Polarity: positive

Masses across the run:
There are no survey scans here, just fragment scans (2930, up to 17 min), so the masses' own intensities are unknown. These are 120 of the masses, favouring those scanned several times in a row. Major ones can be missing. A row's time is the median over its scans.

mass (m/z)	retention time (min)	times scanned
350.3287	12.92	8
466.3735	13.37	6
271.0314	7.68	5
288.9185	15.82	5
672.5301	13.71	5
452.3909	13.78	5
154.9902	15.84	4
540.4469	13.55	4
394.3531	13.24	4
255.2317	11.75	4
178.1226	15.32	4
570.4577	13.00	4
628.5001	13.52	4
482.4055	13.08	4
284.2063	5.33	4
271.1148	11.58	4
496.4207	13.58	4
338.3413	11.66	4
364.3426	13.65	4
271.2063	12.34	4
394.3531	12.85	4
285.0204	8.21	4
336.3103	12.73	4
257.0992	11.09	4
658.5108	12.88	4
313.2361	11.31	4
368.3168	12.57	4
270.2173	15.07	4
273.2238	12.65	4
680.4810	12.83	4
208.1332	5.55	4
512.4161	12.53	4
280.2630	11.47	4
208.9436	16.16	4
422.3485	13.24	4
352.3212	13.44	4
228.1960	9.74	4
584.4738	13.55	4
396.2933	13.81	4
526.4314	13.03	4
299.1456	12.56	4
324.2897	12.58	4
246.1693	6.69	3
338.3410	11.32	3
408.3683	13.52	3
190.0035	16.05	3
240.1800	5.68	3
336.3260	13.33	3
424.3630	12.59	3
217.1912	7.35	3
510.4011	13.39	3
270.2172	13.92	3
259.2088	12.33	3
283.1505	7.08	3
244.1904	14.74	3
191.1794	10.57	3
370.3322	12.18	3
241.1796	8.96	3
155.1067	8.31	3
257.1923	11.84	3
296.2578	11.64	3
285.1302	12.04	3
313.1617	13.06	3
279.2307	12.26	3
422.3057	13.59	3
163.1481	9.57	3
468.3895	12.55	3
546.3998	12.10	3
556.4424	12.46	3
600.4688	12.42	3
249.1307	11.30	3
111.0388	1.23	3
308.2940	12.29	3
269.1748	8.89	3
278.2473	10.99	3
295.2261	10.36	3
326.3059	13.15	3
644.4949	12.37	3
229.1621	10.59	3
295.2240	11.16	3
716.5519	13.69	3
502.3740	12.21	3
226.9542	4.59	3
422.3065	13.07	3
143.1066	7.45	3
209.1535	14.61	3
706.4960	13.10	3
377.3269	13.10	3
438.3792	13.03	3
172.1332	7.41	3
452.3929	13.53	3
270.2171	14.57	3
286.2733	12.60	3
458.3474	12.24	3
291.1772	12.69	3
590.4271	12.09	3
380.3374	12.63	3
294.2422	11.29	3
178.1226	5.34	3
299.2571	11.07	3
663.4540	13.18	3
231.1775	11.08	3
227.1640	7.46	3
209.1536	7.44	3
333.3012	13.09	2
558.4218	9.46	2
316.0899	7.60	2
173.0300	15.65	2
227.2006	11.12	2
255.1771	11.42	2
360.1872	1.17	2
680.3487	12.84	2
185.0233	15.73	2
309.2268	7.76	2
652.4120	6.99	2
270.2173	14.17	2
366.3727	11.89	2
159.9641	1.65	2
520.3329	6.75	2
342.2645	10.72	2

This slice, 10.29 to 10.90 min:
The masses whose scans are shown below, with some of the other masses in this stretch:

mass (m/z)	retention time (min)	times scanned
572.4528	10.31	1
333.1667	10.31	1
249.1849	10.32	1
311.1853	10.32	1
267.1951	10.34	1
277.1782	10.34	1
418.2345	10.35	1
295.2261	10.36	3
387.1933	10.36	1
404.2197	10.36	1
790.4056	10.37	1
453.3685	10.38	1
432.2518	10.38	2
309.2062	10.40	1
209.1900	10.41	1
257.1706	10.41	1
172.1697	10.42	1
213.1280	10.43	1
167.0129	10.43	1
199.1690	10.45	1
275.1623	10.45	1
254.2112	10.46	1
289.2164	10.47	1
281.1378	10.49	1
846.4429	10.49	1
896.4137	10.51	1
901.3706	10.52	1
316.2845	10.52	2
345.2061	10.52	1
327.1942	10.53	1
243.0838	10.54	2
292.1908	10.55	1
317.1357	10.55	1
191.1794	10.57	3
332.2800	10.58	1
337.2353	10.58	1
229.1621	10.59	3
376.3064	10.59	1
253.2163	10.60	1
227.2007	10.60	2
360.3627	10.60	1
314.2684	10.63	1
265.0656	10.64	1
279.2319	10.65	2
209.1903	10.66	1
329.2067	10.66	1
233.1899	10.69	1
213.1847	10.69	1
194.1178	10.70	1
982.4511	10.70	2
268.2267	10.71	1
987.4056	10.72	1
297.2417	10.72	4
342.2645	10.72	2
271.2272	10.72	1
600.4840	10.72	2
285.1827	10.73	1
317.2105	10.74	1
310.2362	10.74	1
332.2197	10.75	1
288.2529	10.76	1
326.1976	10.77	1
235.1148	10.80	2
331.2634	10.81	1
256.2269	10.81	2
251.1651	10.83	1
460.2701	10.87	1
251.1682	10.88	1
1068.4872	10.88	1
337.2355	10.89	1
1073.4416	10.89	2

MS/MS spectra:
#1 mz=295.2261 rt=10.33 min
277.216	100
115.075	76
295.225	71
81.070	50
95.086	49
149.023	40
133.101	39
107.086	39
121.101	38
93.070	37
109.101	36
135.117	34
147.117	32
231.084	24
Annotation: The ion is C18H31O3+. (p = 1.00).
Peaks:
  81.070 = C6H9+
  93.070 = C7H9+
  95.086 = C7H11+
  107.086 = C8H11+
  109.101 = C8H13+
  115.075 = C6H11O2+
  121.101 = C9H13+
  133.101 = C10H13+
  135.117 = C10H15+
  147.117 = C11H15+
  277.216 = C18H29O2+ loss of H2O
  295.225 = C18H31O3+ precursor

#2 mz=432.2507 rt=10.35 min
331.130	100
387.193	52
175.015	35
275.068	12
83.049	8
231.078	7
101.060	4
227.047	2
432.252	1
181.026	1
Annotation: Precursor loses C2H7N to 387.193. Tentative formulas, best first: C21H39NO6P+, score 0.56. The first would be C21H38NO6P as [M+H]+. Under C21H39NO6P+: peaks explained: 387.193 C19H32O6P+, 331.130 C15H24O6P+, 275.068 C11H16O6P+, 231.078 C10H16O4P+, 175.015 C6H8O4P+, 83.049 C5H7O+.

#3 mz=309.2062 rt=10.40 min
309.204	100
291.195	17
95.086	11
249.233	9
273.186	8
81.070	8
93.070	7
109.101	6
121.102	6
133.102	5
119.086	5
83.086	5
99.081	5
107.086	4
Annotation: The ion is C18H29O4+. (p = 0.98).
Peaks:
  81.070 = C6H9+
  83.086 = C6H11+
  93.070 = C7H9+
  95.086 = C7H11+
  99.081 = C6H11O+
  107.086 = C8H11+
  109.101 = C8H13+
  119.086 = C9H11+
  121.102 = C9H13+
  133.102 = C10H13+
  273.186 = C18H25O2+ loss of 2 H2O
  291.195 = C18H27O3+ loss of H2O
  309.204 = C18H29O4+ precursor

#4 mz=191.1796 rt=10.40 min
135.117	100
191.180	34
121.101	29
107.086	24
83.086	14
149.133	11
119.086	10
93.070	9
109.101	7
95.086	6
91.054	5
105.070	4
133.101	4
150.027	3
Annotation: The ion is C14H23+. (p = 1.00).
Peaks:
  83.086 = C6H11+
  91.054 = C7H7+
  93.070 = C7H9+ loss of C7H14
  95.086 = C7H11+ loss of C7H12
  105.070 = C8H9+ loss of C6H14
  107.086 = C8H11+ loss of C6H12
  109.101 = C8H13+ loss of C6H10
  119.086 = C9H11+ loss of C5H12
  121.101 = C9H13+ loss of C5H10
  135.117 = C10H15+ loss of C4H8
  149.133 = C11H17+ loss of C3H6
  191.180 = C14H23+ precursor

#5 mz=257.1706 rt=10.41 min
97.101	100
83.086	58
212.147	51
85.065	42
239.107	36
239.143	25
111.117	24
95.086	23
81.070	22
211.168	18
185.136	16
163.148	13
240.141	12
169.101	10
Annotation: Unknown.

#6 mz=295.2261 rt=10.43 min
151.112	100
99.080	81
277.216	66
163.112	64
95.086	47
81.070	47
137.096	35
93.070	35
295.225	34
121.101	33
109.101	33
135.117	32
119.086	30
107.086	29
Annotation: Ion C18H31O3+, likely [M+H]+ of C18H30O3; structure open. (p = 0.93).
Peaks:
  81.070 = C6H9+
  93.070 = C7H9+
  95.086 = C7H11+
  99.080 = C6H11O+
  107.086 = C8H11+
  109.101 = C8H13+
  119.086 = C9H11+
  121.101 = C9H13+
  135.117 = C10H15+
  137.096 = C9H13O+
  151.112 = C10H15O+
  163.112 = C11H15O+
  277.216 = C18H29O2+ loss of H2O
  295.225 = C18H31O3+ precursor

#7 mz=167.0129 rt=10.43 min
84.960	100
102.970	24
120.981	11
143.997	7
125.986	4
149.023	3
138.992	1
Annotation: Likely inorganic or metal-containing ion. (p = 0.80)

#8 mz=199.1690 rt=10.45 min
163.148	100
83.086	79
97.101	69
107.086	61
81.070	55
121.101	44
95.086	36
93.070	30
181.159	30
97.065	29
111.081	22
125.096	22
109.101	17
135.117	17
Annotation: [M+H]+ of C12H22O2; best candidate, uncertain: 5-Dodecanolide, CCCCCCCC1CCCC(=O)O1. (p = 0.69).
Ranked candidates for C12H22O2 [M+H]+:
  5-Dodecanolide, CCCCCCCC1CCCC(=O)O1: 69%
  gamma-Dodecalactone, CCCCCCCCC1CCC(=O)O1: 5%
  7-Hexyloxepan-2-one, CCCCCCC1CCCCC(=O)O1: 5%
  not listed: 21%
Peaks:
  81.070 = C6H9+
  83.086 = C6H11+
  93.070 = C7H9+
  95.086 = C7H11+
  97.065 = C6H9O+
  97.101 = C7H13+
  107.086 = C8H11+
  109.101 = C8H13+ loss of C4H10O2
  111.081 = C7H11O+ loss of C5H12O
  121.101 = C9H13+
  125.096 = C8H13O+ loss of C4H10O
  135.117 = C10H15+
  163.148 = C12H19+ loss of 2 H2O
  181.159 = C12H21O+ loss of H2O

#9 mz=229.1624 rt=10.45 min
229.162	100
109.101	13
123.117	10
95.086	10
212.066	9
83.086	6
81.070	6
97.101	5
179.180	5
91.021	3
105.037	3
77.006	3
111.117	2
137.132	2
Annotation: Ion C13H25OS+, likely [M+H]+ of C13H24OS; structure open. (p = 0.88).
Peaks:
  77.006 = C2H5OS+
  81.070 = C6H9+
  83.086 = C6H11+
  91.021 = C3H7OS+
  95.086 = C7H11+
  97.101 = C7H13+
  105.037 = C4H9OS+
  109.101 = C8H13+
  111.117 = C8H15+
  123.117 = C9H15+
  137.132 = C10H17+ loss of C3H8OS
  179.180 = C13H23+ loss of H2OS
  229.162 = C13H25OS+ precursor

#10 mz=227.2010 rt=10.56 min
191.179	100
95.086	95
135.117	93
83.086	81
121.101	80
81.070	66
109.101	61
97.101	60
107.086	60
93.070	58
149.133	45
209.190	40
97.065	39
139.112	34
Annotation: Ion C14H27O2+, likely [M+H]+ of C14H26O2; structure open. (p = 0.94).
Ranked candidates:
  delta-Tetradecalactone, CCCCCCCCCC1CCCC(=O)O1 as [M+H]+: 25%
  gamma-Tetradecalactone, CCCCCCCCCCC1CCC(=O)O1 as [M+H]+: 7%
  hydroxytetradecanoate, CCCCCCCCCCCC(O)CC(=O)O as [M+H-H2O]+: 6%
  not listed: 62%
Peaks:
  81.070 = C6H9+
  83.086 = C6H11+
  93.070 = C7H9+
  95.086 = C7H11+
  97.065 = C6H9O+
  97.101 = C7H13+
  107.086 = C8H11+
  109.101 = C8H13+
  121.101 = C9H13+
  139.112 = C9H15O+ loss of C5H12O
  149.133 = C11H17+
  191.179 = C14H23+ loss of 2 H2O
  209.190 = C14H25O+ loss of H2O

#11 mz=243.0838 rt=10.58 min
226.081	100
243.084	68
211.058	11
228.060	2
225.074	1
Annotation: Tentative composition C15H15OS+. (p = 0.84).
Ranked candidates for C15H14OS [M+H]+:
  2-ethyl-8-methyldibenzothiophene 5-oxide, CCc1ccc2c(c1)-c1cc(C)ccc1S2=O: 15%
  9,9-dimethylthioxanthene 10-oxide, CC1(C)c2ccccc2S(=O)c2ccccc21: 11%
  3-ethyl-7-methyldibenzothiophene 5-oxide, CCc1ccc2c(c1)S(=O)c1cc(C)ccc1-2: 4%
  not listed: 70%
Peaks:
  211.058 = C14H11S+ loss of CH4O
  226.081 = C15H14S+•
  243.084 = C15H15OS+ precursor

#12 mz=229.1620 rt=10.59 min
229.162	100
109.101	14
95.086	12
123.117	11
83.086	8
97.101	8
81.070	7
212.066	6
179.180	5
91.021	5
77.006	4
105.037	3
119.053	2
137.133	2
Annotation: Ion C13H25OS+, likely [M+H]+ of C13H24OS; structure open. (p = 0.79).
Peaks:
  77.006 = C2H5OS+
  81.070 = C6H9+
  83.086 = C6H11+
  91.021 = C3H7OS+
  95.086 = C7H11+
  97.101 = C7H13+
  105.037 = C4H9OS+
  109.101 = C8H13+
  119.053 = C5H11OS+
  123.117 = C9H15+
  137.133 = C10H17+ loss of C3H8OS
  179.180 = C13H23+ loss of H2OS
  229.162 = C13H25OS+ precursor

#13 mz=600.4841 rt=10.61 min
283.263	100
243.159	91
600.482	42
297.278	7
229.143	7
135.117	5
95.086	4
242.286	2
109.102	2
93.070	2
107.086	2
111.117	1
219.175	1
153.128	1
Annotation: Tentative formulas, best first: C34H66NO7+, score 0.87. Under C34H66NO7+: fragments: 297.278 C19H37O2+, 283.263 C18H35O2+, 243.159 C13H23O4+, 229.143 C12H21O4+, 135.117 C10H15+.

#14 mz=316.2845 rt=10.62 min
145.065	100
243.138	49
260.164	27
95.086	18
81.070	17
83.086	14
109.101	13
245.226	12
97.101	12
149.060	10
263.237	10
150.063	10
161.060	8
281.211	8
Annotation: Ion C18H38NO3+, likely [M+NH4]+ of C18H34O3; structure open.

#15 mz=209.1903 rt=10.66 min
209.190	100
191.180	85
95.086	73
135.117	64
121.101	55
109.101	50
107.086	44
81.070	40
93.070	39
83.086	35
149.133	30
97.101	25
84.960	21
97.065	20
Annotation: Comes out with scan 10, and together they fit one molecule, C14H26O2, as [M+H]+ there and [M+H-H2O]+ here. The ion is then C14H25O+.
Peaks:
  81.070 = C6H9+
  83.086 = C6H11+
  93.070 = C7H9+
  95.086 = C7H11+
  97.065 = C6H9O+
  97.101 = C7H13+
  107.086 = C8H11+
  109.101 = C8H13+
  121.101 = C9H13+ loss of C5H12O
  135.117 = C10H15+ loss of C4H10O
  149.133 = C11H17+ loss of C3H8O
  191.180 = C14H23+ loss of H2O
  209.190 = C14H25O+ precursor

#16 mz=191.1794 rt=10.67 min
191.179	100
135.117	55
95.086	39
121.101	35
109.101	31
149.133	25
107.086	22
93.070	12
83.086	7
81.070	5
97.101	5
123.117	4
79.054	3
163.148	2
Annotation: Comes out with scan 10, and the two masses fit one molecule, C14H26O2, as [M+H]+ there and [M+H-2H2O]+ here. So this ion is probably C14H23+.
Peaks:
  79.054 = C6H7+
  81.070 = C6H9+
  83.086 = C6H11+
  93.070 = C7H9+ loss of C7H14
  95.086 = C7H11+ loss of C7H12
  97.101 = C7H13+ loss of C7H10
  107.086 = C8H11+ loss of C6H12
  109.101 = C8H13+ loss of C6H10
  121.101 = C9H13+ loss of C5H10
  123.117 = C9H15+ loss of C5H8
  135.117 = C10H15+ loss of C4H8
  149.133 = C11H17+ loss of C3H6
  191.179 = C14H23+ precursor

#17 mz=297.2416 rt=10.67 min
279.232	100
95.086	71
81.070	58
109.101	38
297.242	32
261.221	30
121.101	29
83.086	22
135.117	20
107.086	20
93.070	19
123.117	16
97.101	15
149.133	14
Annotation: The ion is C18H33O3+. (p = 1.00).
Peaks:
  81.070 = C6H9+
  83.086 = C6H11+
  93.070 = C7H9+
  95.086 = C7H11+
  97.101 = C7H13+
  107.086 = C8H11+
  109.101 = C8H13+
  121.101 = C9H13+
  123.117 = C9H15+
  135.117 = C10H15+
  149.133 = C11H17+
  261.221 = C18H29O+ loss of 2 H2O
  279.232 = C18H31O2+ loss of H2O
  297.242 = C18H33O3+ precursor

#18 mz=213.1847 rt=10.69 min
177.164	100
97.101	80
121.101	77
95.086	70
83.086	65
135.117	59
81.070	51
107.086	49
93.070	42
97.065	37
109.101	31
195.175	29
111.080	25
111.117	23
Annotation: Tentatively delta-Tridecalactone, CCCCCCCCC1CCCC(=O)O1 or a related isomer (C13H24O2, [M+H]+). (p = 0.58).
Peaks:
  81.070 = C6H9+
  83.086 = C6H11+
  93.070 = C7H9+
  95.086 = C7H11+
  97.065 = C6H9O+
  97.101 = C7H13+
  107.086 = C8H11+
  109.101 = C8H13+
  111.080 = C7H11O+
  111.117 = C8H15+
  135.117 = C10H15+
  177.164 = C13H21+ loss of 2 H2O
  195.175 = C13H23O+ loss of H2O

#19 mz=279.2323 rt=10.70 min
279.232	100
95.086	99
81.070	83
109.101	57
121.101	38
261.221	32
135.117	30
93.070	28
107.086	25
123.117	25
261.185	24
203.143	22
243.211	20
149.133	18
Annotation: The ion is C18H31O2+. (p = 1.00). Likely class: Fatty Acyls.
Peaks:
  81.070 = C6H9+
  93.070 = C7H9+
  95.086 = C7H11+
  107.086 = C8H11+
  109.101 = C8H13+
  121.101 = C9H13+
  123.117 = C9H15+
  135.117 = C10H15+
  149.133 = C11H17+
  243.211 = C18H27+ loss of 2 H2O
  261.221 = C18H29O+ loss of H2O
  279.232 = C18H31O2+ precursor

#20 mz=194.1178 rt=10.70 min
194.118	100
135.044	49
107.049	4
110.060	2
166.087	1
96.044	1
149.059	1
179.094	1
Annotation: The ion is C11H16NO2+. (p = 0.99).
Peaks:
  107.049 = C7H7O+ loss of C4H9NO
  110.060 = C6H8NO+ loss of C5H8O
  135.044 = C8H7O2+ loss of C3H9N
  194.118 = C11H16NO2+ precursor

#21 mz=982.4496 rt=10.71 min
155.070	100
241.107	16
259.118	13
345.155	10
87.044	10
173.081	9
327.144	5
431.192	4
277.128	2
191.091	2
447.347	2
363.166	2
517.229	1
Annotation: Ion C44H72NO23+, likely [M+NH4]+ of C44H68O23; structure open. (p = 0.87).
Ranked candidates for C44H68O23 [M+NH4]+:
  CC(O)CC(=O)OC(C)CC(=O)OC(C)CC(=O)OC(C)CC(=O)OC(C)CC(=O)OC(C)CC(=O)OC(C)CC(=O)OC(C)CC(=O)OC(C)CC(=O)OC(C)CC(=O)OC(C)CC(=O)O (in silico): 20%
  not listed: 80%
Peaks:
  87.044 = C4H7O2+
  155.070 = C8H11O3+
  173.081 = C8H13O4+
  241.107 = C12H17O5+
  259.118 = C12H19O6+
  327.144 = C16H23O7+
  345.155 = C16H25O8+
  431.192 = C20H31O10+

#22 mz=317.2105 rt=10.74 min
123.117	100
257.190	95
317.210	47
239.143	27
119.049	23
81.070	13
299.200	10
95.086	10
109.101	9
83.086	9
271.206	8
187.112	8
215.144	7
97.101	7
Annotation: The ion is C20H29O3+. (p = 0.99).
Peaks:
  81.070 = C6H9+
  83.086 = C6H11+
  95.086 = C7H11+
  97.101 = C7H13+
  109.101 = C8H13+
  119.049 = C8H7O+
  123.117 = C9H15+
  187.112 = C13H15O+
  215.144 = C15H19O+
  239.143 = C17H19O+
  257.190 = C18H25O+ loss of C2H4O2
  271.206 = C19H27O+ loss of CH2O2
  299.200 = C20H27O2+ loss of H2O
  317.210 = C20H29O3+ precursor

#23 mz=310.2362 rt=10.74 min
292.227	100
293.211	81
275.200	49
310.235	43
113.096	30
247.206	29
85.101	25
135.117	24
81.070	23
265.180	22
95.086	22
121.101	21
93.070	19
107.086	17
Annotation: The ion is C18H32NO3+. (p = 0.99).
Peaks:
  81.070 = C6H9+
  85.101 = C6H13+
  93.070 = C7H9+
  95.086 = C7H11+
  107.086 = C8H11+
  113.096 = C7H13O+
  121.101 = C9H13+
  135.117 = C10H15+
  247.206 = C17H27O+ loss of CH5NO2
  265.180 = C16H25O3+ loss of C2H7N
  275.200 = C18H27O2+ loss of H2O + NH3
  292.227 = C18H30NO2+ loss of H2O
  293.211 = C18H29O3+ loss of NH3
  310.235 = C18H32NO3+ precursor

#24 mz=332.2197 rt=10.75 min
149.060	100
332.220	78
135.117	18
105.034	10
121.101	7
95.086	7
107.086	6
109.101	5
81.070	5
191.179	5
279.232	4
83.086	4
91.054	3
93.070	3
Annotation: The ion is C18H31NNaO3+. Another ion of the same compound would help confirm this. (p = 0.97).
Peaks:
  81.070 = C6H9+
  95.086 = C7H11+
  105.034 = C7H5O+
  107.086 = C8H11+
  109.101 = C8H13+
  121.101 = C9H13+
  135.117 = C10H15+
  149.060 = C9H9O2+
  191.179 = C14H23+
  332.220 = C18H31NNaO3+ precursor

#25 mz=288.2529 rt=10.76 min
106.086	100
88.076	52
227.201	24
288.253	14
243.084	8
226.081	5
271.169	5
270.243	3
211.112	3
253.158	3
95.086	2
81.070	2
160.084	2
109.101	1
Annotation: Lauryl diethanolamide, CCCCCCCCCCCC(=O)N(CCO)CCO or a close isomer (C16H33NO3, [M+H]+). (p = 0.98). Likely class: Fatty Acyls.
Ranked candidates for C16H33NO3 [M+H]+:
  Lauryl diethanolamide, CCCCCCCCCCCC(=O)N(CCO)CCO: 16%
  not listed: 84%
Peaks:
  88.076 = C4H10NO+
  106.086 = C4H12NO2+
  227.201 = C14H27O2+ loss of C2H7NO
  288.253 = C16H34NO3+ precursor

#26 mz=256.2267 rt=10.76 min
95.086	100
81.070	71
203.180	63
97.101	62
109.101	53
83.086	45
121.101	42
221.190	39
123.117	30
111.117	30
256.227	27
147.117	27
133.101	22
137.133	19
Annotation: The ion is C15H30NO2+. (p = 0.99).
Peaks:
  81.070 = C6H9+
  83.086 = C6H11+
  95.086 = C7H11+
  97.101 = C7H13+
  109.101 = C8H13+
  111.117 = C8H15+
  121.101 = C9H13+
  123.117 = C9H15+
  133.101 = C10H13+
  137.133 = C10H17+
  203.180 = C15H23+ loss of 2 H2O + NH3
  221.190 = C15H25O+ loss of H2O + NH3
  256.227 = C15H30NO2+ precursor

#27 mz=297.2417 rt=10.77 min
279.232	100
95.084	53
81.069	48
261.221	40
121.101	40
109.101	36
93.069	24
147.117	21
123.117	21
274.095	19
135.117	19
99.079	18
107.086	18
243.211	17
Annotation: The ion is C18H33O3+. (p = 1.00).
Peaks:
  81.069 = C6H9+
  107.086 = C8H11+
  109.101 = C8H13+
  121.101 = C9H13+
  123.117 = C9H15+
  135.117 = C10H15+
  147.117 = C11H15+
  243.211 = C18H27+ loss of 3 H2O
  261.221 = C18H29O+ loss of 2 H2O
  279.232 = C18H31O2+ loss of H2O

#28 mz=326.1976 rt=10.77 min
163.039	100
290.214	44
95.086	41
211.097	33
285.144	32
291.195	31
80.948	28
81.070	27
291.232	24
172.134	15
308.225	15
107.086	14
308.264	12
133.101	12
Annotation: Low-mass fragments fit 172.134 C9H18NO2+, 133.101 C10H13+, 107.086 C8H11+, 95.086 C7H11+, 81.070 C6H9+.

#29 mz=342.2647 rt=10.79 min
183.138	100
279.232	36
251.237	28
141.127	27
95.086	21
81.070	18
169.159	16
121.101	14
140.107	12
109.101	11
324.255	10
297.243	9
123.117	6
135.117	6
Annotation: The ion is C19H36NO4+. (p = 1.00).
Peaks:
  81.070 = C6H9+
  95.086 = C7H11+
  109.101 = C8H13+
  121.101 = C9H13+
  123.117 = C9H15+
  135.117 = C10H15+
  140.107 = C8H14NO+
  141.127 = C9H17O+
  169.159 = C11H21O+
  183.138 = C11H19O2+
  251.237 = C17H31O+ loss of C2H5NO3
  279.232 = C18H31O2+ loss of CH5NO2
  297.243 = C18H33O3+ loss of CH3NO
  324.255 = C19H34NO3+ loss of H2O

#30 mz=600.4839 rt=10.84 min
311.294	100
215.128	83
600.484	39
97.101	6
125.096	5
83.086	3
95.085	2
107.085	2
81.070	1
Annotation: Formula only (level 4): ion C34H66NO7+; adduct uncertain.
Peaks:
  97.101 = C7H13+
  125.096 = C8H13O+
  215.128 = C11H19O4+
  311.294 = C20H39O2+
  600.484 = C34H66NO7+ precursor

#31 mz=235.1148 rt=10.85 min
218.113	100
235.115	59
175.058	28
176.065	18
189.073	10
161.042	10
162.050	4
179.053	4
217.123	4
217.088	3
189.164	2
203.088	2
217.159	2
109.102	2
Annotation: Ion C14H19OS+, likely [M+H]+ of C14H18OS; structure open. (p = 0.78).
Peaks:
  161.042 = C10H9S+ loss of C4H10O
  175.058 = C11H11S+ loss of C3H8O
  176.065 = C11H12S+•
  179.053 = C10H11OS+ loss of C4H8
  189.073 = C12H13S+ loss of C2H6O
  218.113 = C14H18S+•
  235.115 = C14H19OS+ precursor

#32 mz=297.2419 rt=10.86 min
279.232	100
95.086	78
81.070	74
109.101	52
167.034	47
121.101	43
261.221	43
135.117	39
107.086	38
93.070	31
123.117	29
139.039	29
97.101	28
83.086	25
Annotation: The ion is C18H33O3+. (p = 1.00).
Peaks:
  81.070 = C6H9+
  83.086 = C6H11+
  93.070 = C7H9+
  95.086 = C7H11+
  97.101 = C7H13+
  107.086 = C8H11+
  109.101 = C8H13+
  121.101 = C9H13+
  123.117 = C9H15+
  135.117 = C10H15+
  261.221 = C18H29O+ loss of 2 H2O
  279.232 = C18H31O2+ loss of H2O

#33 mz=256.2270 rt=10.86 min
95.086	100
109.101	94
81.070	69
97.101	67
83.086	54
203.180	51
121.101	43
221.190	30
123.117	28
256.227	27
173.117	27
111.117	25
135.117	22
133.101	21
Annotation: The ion is C15H30NO2+. (p = 0.99).
Peaks:
  81.070 = C6H9+
  83.086 = C6H11+
  95.086 = C7H11+
  97.101 = C7H13+
  109.101 = C8H13+
  111.117 = C8H15+
  121.101 = C9H13+
  123.117 = C9H15+
  133.101 = C10H13+
  135.117 = C10H15+
  203.180 = C15H23+ loss of 2 H2O + NH3
  221.190 = C15H25O+ loss of H2O + NH3
  256.227 = C15H30NO2+ precursor

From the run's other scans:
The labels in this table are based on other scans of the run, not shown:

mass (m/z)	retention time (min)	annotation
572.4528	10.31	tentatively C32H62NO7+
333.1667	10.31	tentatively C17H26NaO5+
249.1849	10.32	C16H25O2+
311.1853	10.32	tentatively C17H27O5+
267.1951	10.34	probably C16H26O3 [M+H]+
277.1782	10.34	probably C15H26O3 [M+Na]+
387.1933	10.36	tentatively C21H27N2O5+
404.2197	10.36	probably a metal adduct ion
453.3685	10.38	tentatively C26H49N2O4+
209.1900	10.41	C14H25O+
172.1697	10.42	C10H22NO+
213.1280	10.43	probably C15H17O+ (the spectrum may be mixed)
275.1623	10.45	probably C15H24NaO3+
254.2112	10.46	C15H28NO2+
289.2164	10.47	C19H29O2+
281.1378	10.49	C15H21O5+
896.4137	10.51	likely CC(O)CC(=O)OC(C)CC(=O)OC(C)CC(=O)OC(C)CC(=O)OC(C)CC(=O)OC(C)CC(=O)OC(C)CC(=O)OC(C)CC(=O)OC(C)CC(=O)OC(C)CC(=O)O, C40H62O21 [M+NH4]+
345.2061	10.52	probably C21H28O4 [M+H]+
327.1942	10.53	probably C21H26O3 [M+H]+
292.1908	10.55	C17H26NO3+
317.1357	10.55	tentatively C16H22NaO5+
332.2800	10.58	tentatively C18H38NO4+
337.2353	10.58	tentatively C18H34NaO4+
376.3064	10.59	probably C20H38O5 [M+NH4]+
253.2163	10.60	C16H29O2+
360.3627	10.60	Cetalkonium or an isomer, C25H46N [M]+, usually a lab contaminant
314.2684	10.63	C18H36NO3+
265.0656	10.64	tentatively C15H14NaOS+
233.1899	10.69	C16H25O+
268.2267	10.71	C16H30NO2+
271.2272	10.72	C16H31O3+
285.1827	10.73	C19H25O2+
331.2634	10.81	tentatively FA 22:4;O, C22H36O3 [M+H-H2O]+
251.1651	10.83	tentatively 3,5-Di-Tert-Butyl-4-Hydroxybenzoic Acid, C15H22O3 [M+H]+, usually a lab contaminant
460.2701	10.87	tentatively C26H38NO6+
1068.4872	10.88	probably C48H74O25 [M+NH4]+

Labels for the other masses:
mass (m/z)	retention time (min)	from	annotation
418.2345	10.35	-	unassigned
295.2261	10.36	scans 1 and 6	probably C18H30O3 [M+H]+
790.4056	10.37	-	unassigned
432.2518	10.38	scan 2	unassigned
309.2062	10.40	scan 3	C18H29O4+
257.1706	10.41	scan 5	unassigned
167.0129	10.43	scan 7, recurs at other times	probably an inorganic or metal-containing ion (perhaps background, or a peak's tail)
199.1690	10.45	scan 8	tentatively 5-Dodecanolide, C12H22O2 [M+H]+
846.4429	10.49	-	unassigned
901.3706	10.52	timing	probably [M+Na]+ of the molecule that gives 896.4137 (C40H62O21)
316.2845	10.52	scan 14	probably C18H34O3 [M+NH4]+
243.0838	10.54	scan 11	tentatively C15H15OS+
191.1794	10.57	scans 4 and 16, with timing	probably [M+H-2H2O]+ of the molecule that gives 227.2007 (C14H26O2)
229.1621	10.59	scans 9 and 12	probably C13H24OS [M+H]+
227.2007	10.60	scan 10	probably C14H26O2 [M+H]+
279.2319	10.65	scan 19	C18H31O2+
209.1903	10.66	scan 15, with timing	probably [M+H-H2O]+ of the molecule that gives 227.2007 (C14H26O2)
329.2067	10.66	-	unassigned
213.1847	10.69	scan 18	tentatively delta-Tridecalactone or an isomer, C13H24O2 [M+H]+
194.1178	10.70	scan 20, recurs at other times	C11H16NO2+ (perhaps background, or a peak's tail)
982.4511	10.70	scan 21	probably C44H68O23 [M+NH4]+
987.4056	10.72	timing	probably [M+Na]+ of the molecule that gives 982.4511 (C44H68O23)
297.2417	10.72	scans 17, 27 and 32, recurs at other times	C18H33O3+ (perhaps background, or a peak's tail)
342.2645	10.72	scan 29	C19H36NO4+
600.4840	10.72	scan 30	C34H66NO7+
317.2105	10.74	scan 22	C20H29O3+
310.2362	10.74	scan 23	C18H32NO3+
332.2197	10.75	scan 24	probably C18H31NNaO3+
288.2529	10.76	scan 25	Lauryl diethanolamide or an isomer, C16H33NO3 [M+H]+, usually a lab contaminant
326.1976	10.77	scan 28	unassigned
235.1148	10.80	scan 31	probably C14H18OS [M+H]+
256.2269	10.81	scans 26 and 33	C15H30NO2+
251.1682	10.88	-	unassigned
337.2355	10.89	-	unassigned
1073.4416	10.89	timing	probably [M+Na]+ of the molecule that gives 1068.4872 (C48H74O25)

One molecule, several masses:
- At 10.51 min, 2 masses probably come from one molecule, likely CC(O)CC(=O)OC(C)CC(=O)OC(C)CC(=O)OC(C)CC(=O)OC(C)CC(=O)OC(C)CC(=O)OC(C)CC(=O)OC(C)CC(=O)OC(C)CC(=O)OC(C)CC(=O)O (C40H62O21): 896.4137 [M+NH4]+ and 901.3706 [M+Na]+.
- At 10.60 min, 3 masses probably come from one molecule, C14H26O2: 227.2007 [M+H]+, 209.1903 [M+H-H2O]+ and 191.1794 [M+H-2H2O]+.
- At 10.70 min, 2 masses probably come from one molecule, C44H68O23: 982.4511 [M+NH4]+ and 987.4056 [M+Na]+.
- At 10.88 min, 2 masses probably come from one molecule, C48H74O25: 1068.4872 [M+NH4]+ and 1073.4416 [M+Na]+.